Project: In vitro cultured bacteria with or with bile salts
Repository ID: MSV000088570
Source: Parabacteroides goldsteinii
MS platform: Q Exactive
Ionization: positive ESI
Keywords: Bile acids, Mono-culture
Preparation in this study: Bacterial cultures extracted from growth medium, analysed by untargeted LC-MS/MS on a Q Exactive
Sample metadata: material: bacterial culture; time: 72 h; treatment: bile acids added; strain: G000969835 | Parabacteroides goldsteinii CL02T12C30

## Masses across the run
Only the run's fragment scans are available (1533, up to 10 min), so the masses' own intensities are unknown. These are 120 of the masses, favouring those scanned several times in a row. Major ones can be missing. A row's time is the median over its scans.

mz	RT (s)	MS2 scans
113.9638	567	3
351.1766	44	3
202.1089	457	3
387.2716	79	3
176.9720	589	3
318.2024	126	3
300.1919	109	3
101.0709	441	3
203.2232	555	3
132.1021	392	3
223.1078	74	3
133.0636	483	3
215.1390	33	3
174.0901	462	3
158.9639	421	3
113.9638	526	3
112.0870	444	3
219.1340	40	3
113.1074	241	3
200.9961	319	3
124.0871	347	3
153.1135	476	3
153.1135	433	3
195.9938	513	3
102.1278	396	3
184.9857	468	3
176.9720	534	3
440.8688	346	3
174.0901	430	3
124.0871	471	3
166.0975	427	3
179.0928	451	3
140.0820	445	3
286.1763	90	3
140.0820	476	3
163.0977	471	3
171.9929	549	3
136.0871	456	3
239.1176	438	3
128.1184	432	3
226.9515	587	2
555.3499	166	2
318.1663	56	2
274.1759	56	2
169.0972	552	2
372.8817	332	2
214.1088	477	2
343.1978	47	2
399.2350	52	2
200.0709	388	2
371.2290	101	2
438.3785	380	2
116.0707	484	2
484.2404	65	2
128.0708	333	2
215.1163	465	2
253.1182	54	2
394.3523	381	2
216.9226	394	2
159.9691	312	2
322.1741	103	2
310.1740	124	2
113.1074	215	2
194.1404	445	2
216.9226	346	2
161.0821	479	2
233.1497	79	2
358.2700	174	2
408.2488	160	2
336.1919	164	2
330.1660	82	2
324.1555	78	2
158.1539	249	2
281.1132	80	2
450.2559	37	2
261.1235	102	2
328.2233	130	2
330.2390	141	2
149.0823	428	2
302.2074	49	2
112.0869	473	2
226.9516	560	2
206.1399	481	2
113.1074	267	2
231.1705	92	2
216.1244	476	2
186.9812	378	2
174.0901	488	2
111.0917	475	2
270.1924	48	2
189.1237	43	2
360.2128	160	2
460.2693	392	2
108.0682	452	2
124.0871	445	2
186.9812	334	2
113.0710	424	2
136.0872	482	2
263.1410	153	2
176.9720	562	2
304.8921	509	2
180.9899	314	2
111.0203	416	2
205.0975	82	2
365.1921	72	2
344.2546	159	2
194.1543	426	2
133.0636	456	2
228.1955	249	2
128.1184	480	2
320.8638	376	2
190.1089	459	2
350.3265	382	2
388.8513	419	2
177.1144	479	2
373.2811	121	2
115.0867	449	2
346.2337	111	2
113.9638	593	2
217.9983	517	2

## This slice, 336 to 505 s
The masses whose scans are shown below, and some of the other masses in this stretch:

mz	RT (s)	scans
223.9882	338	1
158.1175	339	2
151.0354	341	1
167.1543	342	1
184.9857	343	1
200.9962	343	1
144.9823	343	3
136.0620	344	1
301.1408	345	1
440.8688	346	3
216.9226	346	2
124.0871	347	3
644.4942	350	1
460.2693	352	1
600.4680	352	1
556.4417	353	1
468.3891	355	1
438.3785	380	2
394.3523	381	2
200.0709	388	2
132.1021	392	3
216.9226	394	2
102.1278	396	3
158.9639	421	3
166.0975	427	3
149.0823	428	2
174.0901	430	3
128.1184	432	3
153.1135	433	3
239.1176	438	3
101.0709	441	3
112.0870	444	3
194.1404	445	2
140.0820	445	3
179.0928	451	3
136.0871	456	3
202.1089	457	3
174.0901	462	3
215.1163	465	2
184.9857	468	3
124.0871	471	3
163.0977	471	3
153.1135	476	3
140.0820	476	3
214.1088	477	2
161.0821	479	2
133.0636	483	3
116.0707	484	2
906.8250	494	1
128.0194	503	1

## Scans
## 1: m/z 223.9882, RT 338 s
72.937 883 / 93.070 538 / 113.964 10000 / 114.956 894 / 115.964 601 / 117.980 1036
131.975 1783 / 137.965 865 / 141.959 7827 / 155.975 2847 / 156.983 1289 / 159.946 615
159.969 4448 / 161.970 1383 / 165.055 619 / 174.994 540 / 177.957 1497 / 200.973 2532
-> Reads as inorganic or metal-containing ion. (p = 0.80)

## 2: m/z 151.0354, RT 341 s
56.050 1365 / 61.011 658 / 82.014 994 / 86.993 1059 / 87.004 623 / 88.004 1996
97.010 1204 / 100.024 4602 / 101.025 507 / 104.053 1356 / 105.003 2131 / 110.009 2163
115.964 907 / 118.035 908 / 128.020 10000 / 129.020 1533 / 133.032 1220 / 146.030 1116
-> Reads as magnesium adduct ion (MgC5H7N2O2+). (p = 0.79)

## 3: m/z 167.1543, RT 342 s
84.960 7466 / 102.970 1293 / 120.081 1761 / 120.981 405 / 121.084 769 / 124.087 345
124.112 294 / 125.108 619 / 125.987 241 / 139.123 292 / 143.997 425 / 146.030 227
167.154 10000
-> Tentative composition C10H19N2+. May be an in-source fragment. Much of the strong signal is not assigned to this ion.

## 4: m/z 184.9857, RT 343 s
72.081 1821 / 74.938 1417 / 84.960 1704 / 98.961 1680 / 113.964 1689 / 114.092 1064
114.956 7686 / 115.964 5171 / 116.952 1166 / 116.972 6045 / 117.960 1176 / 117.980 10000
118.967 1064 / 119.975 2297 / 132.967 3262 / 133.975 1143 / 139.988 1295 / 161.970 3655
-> Formula: undetermined. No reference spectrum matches.

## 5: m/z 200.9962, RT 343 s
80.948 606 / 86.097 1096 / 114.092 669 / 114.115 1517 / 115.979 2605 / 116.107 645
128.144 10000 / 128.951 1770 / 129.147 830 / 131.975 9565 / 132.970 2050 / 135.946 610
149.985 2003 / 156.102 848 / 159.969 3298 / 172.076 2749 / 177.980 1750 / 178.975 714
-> Reads as inorganic or metal-containing ion. (p = 0.80)

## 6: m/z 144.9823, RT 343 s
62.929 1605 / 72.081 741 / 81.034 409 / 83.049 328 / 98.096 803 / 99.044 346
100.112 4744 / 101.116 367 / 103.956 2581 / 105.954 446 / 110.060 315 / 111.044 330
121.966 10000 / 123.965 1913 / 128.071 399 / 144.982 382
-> Reads as inorganic or metal-containing ion. This scan alone may not settle the call. (p = 0.78)

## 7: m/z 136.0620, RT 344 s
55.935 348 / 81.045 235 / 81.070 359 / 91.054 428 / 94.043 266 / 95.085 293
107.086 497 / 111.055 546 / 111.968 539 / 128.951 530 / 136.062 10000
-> Tentative composition C5H6N5+. This scan alone may not settle the call.

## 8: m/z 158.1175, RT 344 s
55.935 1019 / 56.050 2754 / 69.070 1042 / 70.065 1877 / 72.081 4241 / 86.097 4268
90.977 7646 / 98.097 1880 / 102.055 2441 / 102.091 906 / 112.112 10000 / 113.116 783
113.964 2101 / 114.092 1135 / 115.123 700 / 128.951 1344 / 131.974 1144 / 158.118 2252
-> Likely formula C8H15NO2 ([M+H]+, ion C8H16NO2+). (p = 0.81).
Peak formulas, by exact mass:
- 158.118: C8H16NO2+ precursor
- 114.092: C6H12NO+
- 112.112: C7H14N+
- 102.091: C5H12NO+
- 102.055: C4H8NO2+
- 98.097: C6H12N+
- 86.097: C5H12N+
- 72.081: C4H10N+
- 70.065: C4H8N+
- 69.070: C5H9+
- 56.050: C3H6N+

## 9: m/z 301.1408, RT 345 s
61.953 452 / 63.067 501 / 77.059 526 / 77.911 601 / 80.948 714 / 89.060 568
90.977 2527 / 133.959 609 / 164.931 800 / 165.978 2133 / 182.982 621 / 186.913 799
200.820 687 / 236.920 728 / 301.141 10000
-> The ion is C16H22NaO4+. This ion alone may not settle the call.

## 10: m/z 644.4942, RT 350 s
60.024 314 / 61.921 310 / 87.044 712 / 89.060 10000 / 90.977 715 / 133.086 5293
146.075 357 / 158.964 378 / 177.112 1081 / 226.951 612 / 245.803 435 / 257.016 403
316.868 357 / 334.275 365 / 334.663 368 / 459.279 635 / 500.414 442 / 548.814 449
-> Likely formula C32H66O11 ([M+NH4]+, ion C32H70NO11+). (p = 0.86).
Peak formulas, by exact mass:
- 459.279: C20H43O11+
- 177.112: C8H17O4+
- 133.086: C6H13O3+
- 89.060: C4H9O2+
- 87.044: C4H7O2+
Possible structures for C32H66O11 [M+NH4]+ (probability):
- CCCCCCCCCCCCOCCOCCOCCOCCOCCOCCOCCOCCOCCOCCO: 0.37
- CC(C)CC(C)CC(CC(C)C)OCCOCCOCCOCCOCCOCCOCCOCCOCCOCCO: 0.06
- CCCCCCCCCCC(C)OCCOCCOCCOCCOCCOCCOCCOCCOCCOCCO (in silico): 0.04
- something else: 0.53

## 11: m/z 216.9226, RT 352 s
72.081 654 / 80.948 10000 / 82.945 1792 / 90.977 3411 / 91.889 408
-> Reads as salt cluster ion (C2O2ClF3Na3+). (p = 0.97)

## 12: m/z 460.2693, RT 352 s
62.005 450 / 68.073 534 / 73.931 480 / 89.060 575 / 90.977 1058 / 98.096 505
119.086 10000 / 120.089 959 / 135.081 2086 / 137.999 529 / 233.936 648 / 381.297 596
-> Tentative composition C26H38NO6+. This scan alone may not settle the call. (p = 0.80).
Peak formulas, by exact mass:
- 135.081: C9H11O+
- 119.086: C9H11+
- 98.096: C6H12N+

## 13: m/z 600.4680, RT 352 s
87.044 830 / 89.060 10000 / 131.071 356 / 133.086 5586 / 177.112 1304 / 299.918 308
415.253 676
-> Likely Polidocanol, CCCCCCCCCCCCOCCOCCOCCOCCOCCOCCOCCOCCOCCO or a close isomer (C30H62O10, [M+NH4]+). (p = 0.85). Class: Organooxygen compounds.
Peak formulas, by exact mass:
- 415.253: C18H39O10+
- 177.112: C8H17O4+
- 133.086: C6H13O3+
- 89.060: C4H9O2+
- 87.044: C4H7O2+

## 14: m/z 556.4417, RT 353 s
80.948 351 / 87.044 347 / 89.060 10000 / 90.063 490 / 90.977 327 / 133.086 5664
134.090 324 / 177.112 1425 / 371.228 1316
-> Likely Octaethylene glycol monododecyl ether, CCCCCCCCCCCCOCCOCCOCCOCCOCCOCCOCCOCCO or a close isomer (C28H58O9, [M+NH4]+). (p = 0.73). Class: Organooxygen compounds.
Peak formulas, by exact mass:
- 371.228: C16H35O9+
- 177.112: C8H17O4+
- 133.086: C6H13O3+
- 89.060: C4H9O2+

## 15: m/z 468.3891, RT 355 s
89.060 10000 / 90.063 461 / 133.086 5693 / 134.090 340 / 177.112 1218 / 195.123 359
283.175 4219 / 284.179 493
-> Likely formula C24H50O7 ([M+NH4]+, ion C24H54NO7+). (p = 0.84). Class: Organooxygen compounds.
Peak formulas, by exact mass:
- 283.175: C12H27O7+
Possible structures for C24H50O7 [M+NH4]+ (probability):
- Hexaethylene glycol monododecyl ether, CCCCCCCCCCCCOCCOCCOCCOCCOCCOCCO: 0.38
- CCCCCCCCCCC(C)OCCOCCOCCOCCOCCOCCO (in silico): 0.05
- something else: 0.57

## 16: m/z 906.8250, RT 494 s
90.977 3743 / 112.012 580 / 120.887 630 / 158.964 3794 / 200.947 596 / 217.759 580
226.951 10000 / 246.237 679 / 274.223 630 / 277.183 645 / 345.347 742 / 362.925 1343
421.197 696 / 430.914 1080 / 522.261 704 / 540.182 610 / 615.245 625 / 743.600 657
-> Reads as salt cluster ion. This scan alone may not settle the call. (p = 0.70)

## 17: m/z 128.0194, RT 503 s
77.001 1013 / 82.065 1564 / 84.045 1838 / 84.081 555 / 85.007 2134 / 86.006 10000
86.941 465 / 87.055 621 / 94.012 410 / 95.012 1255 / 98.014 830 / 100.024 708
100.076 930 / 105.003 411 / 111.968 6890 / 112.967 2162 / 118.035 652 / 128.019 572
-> Formula: undetermined. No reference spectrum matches.

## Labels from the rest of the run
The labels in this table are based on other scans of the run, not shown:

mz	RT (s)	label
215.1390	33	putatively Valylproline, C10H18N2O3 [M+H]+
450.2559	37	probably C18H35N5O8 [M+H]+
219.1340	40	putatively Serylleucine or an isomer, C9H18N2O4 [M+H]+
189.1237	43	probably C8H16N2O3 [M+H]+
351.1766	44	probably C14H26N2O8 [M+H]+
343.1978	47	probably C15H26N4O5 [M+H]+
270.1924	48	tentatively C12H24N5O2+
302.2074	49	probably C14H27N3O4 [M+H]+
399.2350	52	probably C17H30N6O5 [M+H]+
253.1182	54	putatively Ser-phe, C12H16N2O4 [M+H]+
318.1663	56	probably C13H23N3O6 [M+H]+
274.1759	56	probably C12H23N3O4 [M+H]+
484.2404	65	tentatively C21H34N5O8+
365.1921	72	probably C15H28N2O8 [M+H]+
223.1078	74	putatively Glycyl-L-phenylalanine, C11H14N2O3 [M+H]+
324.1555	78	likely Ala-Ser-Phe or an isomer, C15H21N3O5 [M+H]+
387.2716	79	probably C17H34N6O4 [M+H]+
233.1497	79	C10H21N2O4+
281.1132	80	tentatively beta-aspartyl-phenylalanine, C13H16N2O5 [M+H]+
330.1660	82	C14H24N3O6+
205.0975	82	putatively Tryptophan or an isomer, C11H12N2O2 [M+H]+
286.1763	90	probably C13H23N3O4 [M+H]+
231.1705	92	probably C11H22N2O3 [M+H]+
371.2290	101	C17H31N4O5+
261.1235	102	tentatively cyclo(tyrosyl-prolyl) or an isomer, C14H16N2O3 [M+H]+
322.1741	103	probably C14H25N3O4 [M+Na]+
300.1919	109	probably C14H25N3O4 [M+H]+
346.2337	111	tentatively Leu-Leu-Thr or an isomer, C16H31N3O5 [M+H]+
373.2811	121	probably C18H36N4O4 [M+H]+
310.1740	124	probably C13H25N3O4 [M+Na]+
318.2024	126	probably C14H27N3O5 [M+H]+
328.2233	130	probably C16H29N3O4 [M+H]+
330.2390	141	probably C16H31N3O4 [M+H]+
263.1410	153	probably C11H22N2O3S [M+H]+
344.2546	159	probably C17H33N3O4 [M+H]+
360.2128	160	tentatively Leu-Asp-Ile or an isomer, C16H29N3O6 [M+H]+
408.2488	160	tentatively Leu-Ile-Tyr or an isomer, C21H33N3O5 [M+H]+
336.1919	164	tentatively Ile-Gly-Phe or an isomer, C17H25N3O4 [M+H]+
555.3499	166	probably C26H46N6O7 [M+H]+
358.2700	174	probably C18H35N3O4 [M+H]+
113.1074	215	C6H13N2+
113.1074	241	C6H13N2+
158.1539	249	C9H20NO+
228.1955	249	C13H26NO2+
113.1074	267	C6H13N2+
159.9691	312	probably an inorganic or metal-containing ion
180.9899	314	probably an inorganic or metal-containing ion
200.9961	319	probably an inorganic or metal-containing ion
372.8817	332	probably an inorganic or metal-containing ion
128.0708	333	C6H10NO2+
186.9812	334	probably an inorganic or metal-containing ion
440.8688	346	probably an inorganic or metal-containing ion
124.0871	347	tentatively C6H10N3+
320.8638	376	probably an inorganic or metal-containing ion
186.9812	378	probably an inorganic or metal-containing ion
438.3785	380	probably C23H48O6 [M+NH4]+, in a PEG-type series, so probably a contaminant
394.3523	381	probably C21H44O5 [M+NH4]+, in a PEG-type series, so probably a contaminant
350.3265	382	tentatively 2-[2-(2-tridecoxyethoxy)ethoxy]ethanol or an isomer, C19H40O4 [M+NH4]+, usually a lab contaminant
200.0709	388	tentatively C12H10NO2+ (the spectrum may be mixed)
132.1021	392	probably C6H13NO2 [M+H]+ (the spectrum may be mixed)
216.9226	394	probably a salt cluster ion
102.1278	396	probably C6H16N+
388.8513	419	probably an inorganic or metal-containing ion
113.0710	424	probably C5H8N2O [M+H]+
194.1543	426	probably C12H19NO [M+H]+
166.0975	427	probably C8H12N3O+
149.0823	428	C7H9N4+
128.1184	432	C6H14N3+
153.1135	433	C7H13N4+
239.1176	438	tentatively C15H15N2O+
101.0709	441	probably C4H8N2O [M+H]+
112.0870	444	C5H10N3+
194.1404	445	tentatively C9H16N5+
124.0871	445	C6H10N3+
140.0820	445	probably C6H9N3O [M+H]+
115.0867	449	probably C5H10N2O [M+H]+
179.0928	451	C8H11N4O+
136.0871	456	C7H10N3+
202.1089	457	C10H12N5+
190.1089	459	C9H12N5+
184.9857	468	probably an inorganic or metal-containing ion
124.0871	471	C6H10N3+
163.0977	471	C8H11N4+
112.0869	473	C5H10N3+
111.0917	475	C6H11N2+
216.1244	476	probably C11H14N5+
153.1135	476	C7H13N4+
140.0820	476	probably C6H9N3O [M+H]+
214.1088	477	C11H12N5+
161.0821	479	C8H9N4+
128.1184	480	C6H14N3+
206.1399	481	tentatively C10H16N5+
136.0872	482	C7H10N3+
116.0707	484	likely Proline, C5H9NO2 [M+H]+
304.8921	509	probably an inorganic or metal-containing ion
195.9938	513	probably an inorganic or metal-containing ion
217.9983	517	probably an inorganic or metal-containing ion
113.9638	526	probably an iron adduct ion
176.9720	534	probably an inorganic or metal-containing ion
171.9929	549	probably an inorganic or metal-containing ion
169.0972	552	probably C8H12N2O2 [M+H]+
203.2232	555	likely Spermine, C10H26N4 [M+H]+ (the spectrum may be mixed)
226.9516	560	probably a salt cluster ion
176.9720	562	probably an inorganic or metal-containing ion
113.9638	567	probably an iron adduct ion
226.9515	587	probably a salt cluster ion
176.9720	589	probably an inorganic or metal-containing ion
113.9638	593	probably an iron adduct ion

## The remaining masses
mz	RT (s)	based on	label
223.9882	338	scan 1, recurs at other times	probably an inorganic or metal-containing ion (perhaps background, or a peak's tail)
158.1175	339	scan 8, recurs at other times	probably C8H15NO2 [M+H]+ (perhaps background, or a peak's tail)
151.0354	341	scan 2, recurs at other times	probably a magnesium adduct ion (perhaps background, or a peak's tail)
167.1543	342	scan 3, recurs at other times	tentatively C10H19N2+ (the spectrum may be mixed) (perhaps background, or a peak's tail)
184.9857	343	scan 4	unknown
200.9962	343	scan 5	probably an inorganic or metal-containing ion
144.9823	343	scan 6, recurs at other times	probably an inorganic or metal-containing ion (perhaps background, or a peak's tail)
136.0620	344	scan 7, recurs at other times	tentatively C5H6N5+ (perhaps background, or a peak's tail)
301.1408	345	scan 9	probably C16H22NaO4+
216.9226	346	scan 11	probably a salt cluster ion
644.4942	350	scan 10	probably C32H66O11 [M+NH4]+, in a PEG-type series, so probably a contaminant
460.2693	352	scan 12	tentatively C26H38NO6+
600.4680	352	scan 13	likely Polidocanol or an isomer, C30H62O10 [M+NH4]+, usually a lab contaminant
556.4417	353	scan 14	likely Octaethylene glycol monododecyl ether or an isomer, C28H58O9 [M+NH4]+, usually a lab contaminant
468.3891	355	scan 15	probably C24H50O7 [M+NH4]+, in a PEG-type series, so probably a contaminant
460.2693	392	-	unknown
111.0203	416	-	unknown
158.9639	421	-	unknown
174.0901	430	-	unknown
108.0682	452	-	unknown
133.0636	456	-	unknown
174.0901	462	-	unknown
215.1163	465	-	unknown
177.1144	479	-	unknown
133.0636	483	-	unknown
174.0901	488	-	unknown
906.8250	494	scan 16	probably a salt cluster ion
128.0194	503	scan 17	unknown